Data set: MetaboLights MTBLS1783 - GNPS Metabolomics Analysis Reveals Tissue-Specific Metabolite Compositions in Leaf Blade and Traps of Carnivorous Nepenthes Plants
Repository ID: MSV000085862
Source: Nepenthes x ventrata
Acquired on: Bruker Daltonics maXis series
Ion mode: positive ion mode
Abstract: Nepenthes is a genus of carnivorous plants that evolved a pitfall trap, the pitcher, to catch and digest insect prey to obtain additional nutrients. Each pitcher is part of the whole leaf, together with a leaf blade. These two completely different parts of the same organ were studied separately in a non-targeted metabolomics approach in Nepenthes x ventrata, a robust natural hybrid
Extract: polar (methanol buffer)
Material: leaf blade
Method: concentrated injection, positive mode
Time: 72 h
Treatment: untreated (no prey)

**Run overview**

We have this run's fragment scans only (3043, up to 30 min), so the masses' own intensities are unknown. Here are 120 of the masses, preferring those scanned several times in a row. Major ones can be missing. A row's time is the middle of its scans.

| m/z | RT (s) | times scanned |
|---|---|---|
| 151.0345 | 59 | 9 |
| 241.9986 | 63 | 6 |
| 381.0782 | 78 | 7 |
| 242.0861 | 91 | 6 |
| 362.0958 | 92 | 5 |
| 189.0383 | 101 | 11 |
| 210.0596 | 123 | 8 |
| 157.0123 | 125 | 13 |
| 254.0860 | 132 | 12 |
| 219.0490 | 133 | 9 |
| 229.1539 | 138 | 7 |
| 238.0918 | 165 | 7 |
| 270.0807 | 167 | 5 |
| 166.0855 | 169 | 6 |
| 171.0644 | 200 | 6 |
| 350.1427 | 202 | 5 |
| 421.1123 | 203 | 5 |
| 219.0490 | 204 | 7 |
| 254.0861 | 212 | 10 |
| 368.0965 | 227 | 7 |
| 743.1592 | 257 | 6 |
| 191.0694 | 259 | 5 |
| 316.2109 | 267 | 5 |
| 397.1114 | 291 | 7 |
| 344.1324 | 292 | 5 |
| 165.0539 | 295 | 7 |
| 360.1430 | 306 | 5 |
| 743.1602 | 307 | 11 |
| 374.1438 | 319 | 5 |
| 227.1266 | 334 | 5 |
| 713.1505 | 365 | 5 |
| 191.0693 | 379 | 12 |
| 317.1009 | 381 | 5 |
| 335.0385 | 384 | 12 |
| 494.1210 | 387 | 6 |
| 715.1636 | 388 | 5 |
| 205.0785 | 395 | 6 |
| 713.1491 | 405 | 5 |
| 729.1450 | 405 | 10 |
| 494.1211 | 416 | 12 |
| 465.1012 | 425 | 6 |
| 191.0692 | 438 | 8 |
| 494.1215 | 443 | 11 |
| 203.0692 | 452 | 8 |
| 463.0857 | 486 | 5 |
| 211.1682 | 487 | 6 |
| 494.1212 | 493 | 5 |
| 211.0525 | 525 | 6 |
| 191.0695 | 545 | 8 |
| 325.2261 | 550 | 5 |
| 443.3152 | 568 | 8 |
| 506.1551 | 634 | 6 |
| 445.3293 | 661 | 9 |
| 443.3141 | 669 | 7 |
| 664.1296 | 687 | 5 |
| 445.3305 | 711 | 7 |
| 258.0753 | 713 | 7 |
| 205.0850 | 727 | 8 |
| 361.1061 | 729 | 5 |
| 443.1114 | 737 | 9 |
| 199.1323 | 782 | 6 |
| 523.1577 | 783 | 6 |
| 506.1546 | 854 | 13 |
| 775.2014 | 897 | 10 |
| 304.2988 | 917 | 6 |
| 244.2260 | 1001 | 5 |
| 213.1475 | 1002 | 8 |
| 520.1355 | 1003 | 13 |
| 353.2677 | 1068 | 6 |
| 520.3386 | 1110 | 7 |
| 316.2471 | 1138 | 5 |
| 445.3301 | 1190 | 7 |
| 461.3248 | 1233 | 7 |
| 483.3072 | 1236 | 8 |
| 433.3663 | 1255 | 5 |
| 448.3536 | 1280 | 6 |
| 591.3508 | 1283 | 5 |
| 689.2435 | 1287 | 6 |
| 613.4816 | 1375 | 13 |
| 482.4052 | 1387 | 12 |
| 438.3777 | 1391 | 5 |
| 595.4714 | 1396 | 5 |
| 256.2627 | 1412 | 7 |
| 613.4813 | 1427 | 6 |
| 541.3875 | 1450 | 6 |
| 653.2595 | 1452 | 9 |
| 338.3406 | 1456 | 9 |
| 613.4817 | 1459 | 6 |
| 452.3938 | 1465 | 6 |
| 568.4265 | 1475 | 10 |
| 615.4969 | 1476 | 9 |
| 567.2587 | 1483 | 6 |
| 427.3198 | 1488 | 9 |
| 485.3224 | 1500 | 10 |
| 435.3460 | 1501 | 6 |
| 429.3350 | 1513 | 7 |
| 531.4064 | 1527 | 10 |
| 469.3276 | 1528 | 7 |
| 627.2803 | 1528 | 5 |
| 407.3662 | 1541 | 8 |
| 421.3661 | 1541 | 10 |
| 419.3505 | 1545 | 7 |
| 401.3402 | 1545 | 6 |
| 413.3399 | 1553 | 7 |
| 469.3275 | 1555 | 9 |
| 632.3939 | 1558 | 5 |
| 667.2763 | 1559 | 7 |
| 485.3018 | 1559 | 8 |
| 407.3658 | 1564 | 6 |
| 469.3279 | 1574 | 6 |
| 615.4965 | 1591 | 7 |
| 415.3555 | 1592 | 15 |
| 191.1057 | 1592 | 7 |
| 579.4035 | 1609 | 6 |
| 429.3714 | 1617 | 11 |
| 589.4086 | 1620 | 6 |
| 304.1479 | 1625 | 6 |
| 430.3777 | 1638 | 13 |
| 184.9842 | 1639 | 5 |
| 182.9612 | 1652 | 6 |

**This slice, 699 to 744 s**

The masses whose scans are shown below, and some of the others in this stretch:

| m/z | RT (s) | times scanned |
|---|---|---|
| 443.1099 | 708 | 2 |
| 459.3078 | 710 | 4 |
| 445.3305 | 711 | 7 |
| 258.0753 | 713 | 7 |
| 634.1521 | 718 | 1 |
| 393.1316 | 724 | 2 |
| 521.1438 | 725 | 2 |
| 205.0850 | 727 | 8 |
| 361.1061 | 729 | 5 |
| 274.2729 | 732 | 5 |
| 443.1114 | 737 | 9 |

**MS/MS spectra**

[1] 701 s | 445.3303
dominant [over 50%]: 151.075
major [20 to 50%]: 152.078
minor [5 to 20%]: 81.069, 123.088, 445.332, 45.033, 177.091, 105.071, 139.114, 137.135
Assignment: Ion formula probably C28H45O4+. (p = 0.81). Likely class: Prenol lipids.
Fragment ions: 45.033 C2H5O+; 81.069 C6H9+; 151.075 C9H11O2+; 177.091 C11H13O2+; 445.332 C28H45O4+ (precursor)

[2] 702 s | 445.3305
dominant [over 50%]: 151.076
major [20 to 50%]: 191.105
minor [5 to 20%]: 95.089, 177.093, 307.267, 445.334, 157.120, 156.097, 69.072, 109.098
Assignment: Ion formula probably C28H45O4+. (p = 0.61).
Fragment ions: 151.076 C9H11O2+; 445.334 C28H45O4+ (precursor)

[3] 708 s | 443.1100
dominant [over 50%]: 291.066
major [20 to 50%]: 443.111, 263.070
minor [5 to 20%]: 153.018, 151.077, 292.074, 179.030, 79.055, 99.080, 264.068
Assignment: By mass alone: 79.055 C6H7+.

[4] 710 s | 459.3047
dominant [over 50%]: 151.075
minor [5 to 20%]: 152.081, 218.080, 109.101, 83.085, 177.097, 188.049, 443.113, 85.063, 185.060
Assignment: By mass alone: 151.075 C9H11O2+, 109.101 C8H13+, 83.085 C6H11+.

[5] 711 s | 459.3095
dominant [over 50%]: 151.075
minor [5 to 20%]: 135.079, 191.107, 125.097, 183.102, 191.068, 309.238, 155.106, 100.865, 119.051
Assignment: Ion formula probably C28H43O5+. (p = 0.83).
Fragment ions: 135.079 C9H11O+; 151.075 C9H11O2+; 155.106 C9H15O2+; 191.107 C12H15O2+

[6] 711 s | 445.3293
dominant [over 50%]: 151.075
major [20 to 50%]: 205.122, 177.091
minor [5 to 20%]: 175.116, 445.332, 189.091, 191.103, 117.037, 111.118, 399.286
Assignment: The ion is C28H45O4+. (p = 0.94).
Fragment ions: 151.075 C9H11O2+; 177.091 C11H13O2+; 189.091 C12H13O2+; 205.122 C13H17O2+; 399.286 C26H39O3+; 445.332 C28H45O4+ (precursor)

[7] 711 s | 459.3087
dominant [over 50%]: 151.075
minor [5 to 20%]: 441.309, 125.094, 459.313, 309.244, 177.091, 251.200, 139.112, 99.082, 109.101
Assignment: Ion formula probably C28H43O5+. (p = 0.85).
Fragment ions: 109.101 C8H13+; 139.112 C9H15O+; 151.075 C9H11O2+; 177.091 C11H13O2+; 251.200 C16H27O2+; 459.313 C28H43O5+ (precursor)

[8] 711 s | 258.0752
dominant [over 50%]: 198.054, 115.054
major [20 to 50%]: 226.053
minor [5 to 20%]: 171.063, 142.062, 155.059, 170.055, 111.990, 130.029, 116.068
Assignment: Likely formula C14H11NO4 ([M+H]+, ion C14H12NO4+). A better scan would help confirm this. (p = 0.83).
Fragment ions: 115.054 C9H7+; 198.054 C12H8NO2+

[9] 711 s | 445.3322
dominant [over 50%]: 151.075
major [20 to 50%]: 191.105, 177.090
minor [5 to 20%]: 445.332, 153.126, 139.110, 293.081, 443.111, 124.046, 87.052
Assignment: By mass alone: 151.075 C9H11O2+.

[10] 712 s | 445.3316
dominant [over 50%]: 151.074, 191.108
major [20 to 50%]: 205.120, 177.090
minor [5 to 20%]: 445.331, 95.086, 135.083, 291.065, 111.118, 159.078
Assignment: The ion is C28H45O4+. A better scan would help confirm this.

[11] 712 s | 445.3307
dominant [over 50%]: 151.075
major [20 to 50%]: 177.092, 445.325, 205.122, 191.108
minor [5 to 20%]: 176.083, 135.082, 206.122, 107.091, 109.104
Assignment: The ion is C28H45O4+. A better scan would help confirm this.

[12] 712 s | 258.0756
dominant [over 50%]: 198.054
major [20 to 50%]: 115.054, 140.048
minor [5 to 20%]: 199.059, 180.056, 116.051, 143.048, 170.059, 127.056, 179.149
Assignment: Likely formula C14H11NO4 ([M+H]+, ion C14H12NO4+). A better scan would help confirm this. (p = 0.82).
Fragment ions: 115.054 C9H7+; 140.048 C10H6N+; 143.048 C10H7O+; 170.059 C11H8NO+; 180.056 C13H8O+•; 198.054 C12H8NO2+

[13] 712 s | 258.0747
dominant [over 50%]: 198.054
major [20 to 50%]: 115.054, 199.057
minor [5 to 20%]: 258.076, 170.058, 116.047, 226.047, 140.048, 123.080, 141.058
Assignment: Likely formula C14H11NO4 ([M+H]+, ion C14H12NO4+). A better scan would help confirm this. (p = 0.83).
Fragment ions: 115.054 C9H7+; 140.048 C10H6N+; 198.054 C12H8NO2+; 258.076 C14H12NO4+ (precursor)

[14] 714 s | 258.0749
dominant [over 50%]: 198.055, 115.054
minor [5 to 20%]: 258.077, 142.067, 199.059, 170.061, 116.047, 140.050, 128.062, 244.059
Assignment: The ion is C14H12NO4+. A better scan would help confirm this.

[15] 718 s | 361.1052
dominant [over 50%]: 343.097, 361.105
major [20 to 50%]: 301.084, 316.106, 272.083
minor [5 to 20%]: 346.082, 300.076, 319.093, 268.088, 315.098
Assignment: The ion is C22H17O5+. (p = 0.93).
Fragment ions: 268.088 C20H12O+•; 272.083 C19H12O2+•; 300.076 C20H12O3+•; 301.084 C20H13O3+; 343.097 C22H15O4+; 346.082 C21H14O5+•; 361.105 C22H17O5+ (precursor)

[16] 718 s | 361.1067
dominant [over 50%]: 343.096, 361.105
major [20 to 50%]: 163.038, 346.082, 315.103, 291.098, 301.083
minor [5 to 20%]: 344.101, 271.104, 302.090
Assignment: The ion is C22H17O5+. A better scan would help confirm this.

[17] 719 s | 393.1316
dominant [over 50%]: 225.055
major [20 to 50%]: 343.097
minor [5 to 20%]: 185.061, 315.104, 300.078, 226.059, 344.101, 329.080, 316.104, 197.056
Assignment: Ion formula probably C23H21O6+. A better scan would help confirm this.

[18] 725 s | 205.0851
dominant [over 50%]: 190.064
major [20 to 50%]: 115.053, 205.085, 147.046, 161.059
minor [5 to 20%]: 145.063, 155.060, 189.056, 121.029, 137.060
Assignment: Ion formula probably C12H13O3+. A better scan would help confirm this.

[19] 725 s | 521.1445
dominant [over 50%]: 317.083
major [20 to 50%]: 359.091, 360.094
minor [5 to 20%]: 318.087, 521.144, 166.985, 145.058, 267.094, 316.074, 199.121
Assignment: Precursor loses C6H10O5 to 359.091.

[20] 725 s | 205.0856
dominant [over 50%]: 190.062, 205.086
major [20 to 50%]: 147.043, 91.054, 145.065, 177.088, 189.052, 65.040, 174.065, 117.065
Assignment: Ion formula probably C12H13O3+. A better scan would help confirm this.

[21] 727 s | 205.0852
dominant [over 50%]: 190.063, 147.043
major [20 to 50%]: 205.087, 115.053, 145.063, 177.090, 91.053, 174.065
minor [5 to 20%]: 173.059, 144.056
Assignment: Likely formula C12H12O3 ([M+H]+, ion C12H13O3+). (p = 0.95).
Structure candidates for C12H12O3 [M+H]+, most likely first: 6,8-dimethoxynaphthalen-1-ol, COc1cc(OC)c2c(O)cccc2c1 (19%); something else (81%)
Fragment ions: 91.053 C7H7+; 115.053 C9H7+; 144.056 C10H8O+•; 145.063 C10H9O+; 147.043 C9H7O2+; 173.059 C11H9O2+; 177.090 C11H13O2+; 205.087 C12H13O3+ (precursor)

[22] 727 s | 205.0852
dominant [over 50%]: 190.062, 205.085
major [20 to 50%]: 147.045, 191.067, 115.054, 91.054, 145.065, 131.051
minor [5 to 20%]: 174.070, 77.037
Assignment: The ion is C12H13O3+. A better scan would help confirm this. (p = 0.97).
Fragment ions: 77.037 C6H5+; 91.054 C7H7+; 115.054 C9H7+; 145.065 C10H9O+; 190.062 C11H10O3+•; 205.085 C12H13O3+ (precursor)

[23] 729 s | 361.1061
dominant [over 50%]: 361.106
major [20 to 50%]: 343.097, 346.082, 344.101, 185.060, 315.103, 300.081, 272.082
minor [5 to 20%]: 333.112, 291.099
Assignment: The ion is C22H17O5+.

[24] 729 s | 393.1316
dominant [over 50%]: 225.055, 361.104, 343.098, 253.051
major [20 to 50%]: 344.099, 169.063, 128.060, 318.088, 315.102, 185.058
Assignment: Ion formula probably C23H21O6+. A better scan would help confirm this.

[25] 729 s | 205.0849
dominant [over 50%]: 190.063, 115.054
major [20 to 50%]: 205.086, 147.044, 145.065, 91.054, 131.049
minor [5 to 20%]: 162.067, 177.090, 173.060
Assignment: Likely formula C12H12O3 ([M+H]+, ion C12H13O3+). (p = 0.97).
Structure candidates for C12H12O3 [M+H]+, most likely first: 6,8-dimethoxynaphthalen-1-ol, COc1cc(OC)c2c(O)cccc2c1 (20%); something else (80%)
Fragment ions: 91.054 C7H7+; 115.054 C9H7+; 131.049 C9H7O+; 145.065 C10H9O+; 147.044 C9H7O2+; 162.067 C10H10O2+•; 173.060 C11H9O2+; 177.090 C11H13O2+; 205.086 C12H13O3+ (precursor)

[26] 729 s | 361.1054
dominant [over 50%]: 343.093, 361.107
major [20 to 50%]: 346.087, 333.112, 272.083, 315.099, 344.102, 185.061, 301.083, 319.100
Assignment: The ion is C22H17O5+.

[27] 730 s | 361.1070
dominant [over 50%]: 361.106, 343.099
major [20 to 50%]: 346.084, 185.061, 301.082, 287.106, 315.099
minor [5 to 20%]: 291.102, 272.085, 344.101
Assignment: The ion is C22H17O5+. A better scan would help confirm this.

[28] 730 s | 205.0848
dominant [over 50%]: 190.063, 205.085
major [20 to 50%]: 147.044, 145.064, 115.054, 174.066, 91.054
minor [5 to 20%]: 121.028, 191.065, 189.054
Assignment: Likely formula C12H12O3 ([M+H]+, ion C12H13O3+). (p = 0.98).
Structure candidates for C12H12O3 [M+H]+, most likely first: 6,8-dimethoxynaphthalen-1-ol, COc1cc(OC)c2c(O)cccc2c1 (20%); something else (80%)
Fragment ions: 91.054 C7H7+; 115.054 C9H7+; 121.028 C7H5O2+; 145.064 C10H9O+; 147.044 C9H7O2+; 189.054 C11H9O3+; 205.085 C12H13O3+ (precursor)

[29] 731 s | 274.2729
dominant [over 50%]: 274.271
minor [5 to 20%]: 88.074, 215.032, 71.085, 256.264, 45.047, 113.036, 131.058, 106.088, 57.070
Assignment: Likely formula C16H35NO2 ([M+H]+, ion C16H36NO2+).

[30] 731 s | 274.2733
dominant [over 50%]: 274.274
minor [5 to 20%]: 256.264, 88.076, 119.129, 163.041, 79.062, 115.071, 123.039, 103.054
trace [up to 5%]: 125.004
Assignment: The ion is C16H36NO2+.

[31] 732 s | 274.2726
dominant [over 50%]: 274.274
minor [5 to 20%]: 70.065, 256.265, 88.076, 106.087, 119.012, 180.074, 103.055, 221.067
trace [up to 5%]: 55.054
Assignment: Tentatively Lauryldiethanolamine, CCCCCCCCCCCCN(CCO)CCO or a related isomer (C16H35NO2, [M+H]+).

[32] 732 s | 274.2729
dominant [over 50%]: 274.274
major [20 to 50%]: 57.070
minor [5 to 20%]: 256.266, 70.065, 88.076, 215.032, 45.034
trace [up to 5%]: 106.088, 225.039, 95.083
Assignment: Tentatively Lauryldiethanolamine, CCCCCCCCCCCCN(CCO)CCO or a related isomer (C16H35NO2, [M+H]+).

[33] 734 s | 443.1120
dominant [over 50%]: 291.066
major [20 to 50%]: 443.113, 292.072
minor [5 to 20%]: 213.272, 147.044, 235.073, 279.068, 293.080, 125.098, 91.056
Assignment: No annotation.

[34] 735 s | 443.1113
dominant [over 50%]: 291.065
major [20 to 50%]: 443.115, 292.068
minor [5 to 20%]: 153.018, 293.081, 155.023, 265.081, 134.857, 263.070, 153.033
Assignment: Unknown.

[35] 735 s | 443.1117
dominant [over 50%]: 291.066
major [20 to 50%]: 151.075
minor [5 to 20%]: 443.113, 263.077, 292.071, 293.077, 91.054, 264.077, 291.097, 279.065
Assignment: By mass alone: 91.054 C7H7+.

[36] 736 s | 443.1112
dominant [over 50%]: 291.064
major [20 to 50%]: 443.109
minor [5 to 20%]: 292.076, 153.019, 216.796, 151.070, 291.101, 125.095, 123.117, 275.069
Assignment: Unknown.

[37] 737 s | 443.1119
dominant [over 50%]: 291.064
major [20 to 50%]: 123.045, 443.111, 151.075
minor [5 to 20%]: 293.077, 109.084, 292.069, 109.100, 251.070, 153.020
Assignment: By mass alone: 109.100 C8H13+.

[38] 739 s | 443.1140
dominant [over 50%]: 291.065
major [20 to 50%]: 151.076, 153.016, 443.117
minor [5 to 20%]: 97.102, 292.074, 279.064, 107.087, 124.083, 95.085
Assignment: By mass alone: 95.085 C7H11+.

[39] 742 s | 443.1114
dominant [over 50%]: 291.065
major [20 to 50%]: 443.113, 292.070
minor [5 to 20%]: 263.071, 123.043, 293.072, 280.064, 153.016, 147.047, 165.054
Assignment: Not annotated.

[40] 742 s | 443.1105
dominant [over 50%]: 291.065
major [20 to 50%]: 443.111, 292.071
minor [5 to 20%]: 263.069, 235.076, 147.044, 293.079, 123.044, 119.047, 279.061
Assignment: Ion formula probably C26H19O7+. (p = 0.51).
Fragment ions: 123.044 C7H7O2+; 147.044 C9H7O2+; 263.069 C17H11O3+; 291.065 C18H11O4+; 292.071 C18H12O4+•; 293.079 C18H13O4+; 443.111 C26H19O7+ (precursor)

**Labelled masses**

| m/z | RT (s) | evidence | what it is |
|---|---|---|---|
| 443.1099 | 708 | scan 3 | unknown |
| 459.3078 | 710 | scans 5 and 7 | tentatively C28H43O5+ |
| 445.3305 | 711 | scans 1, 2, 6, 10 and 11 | tentatively C28H45O4+ |
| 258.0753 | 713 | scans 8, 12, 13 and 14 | probably C14H11NO4 [M+H]+ |
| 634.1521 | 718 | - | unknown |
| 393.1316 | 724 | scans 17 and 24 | tentatively C23H21O6+ |
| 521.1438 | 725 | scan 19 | unknown |
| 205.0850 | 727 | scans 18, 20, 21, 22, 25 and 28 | probably C12H12O3 [M+H]+ |
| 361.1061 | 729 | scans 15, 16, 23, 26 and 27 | C22H17O5+ |
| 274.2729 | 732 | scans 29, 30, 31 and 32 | tentatively Lauryldiethanolamine or an isomer, C16H35NO2 [M+H]+, usually a lab contaminant |
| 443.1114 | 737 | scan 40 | tentatively C26H19O7+ |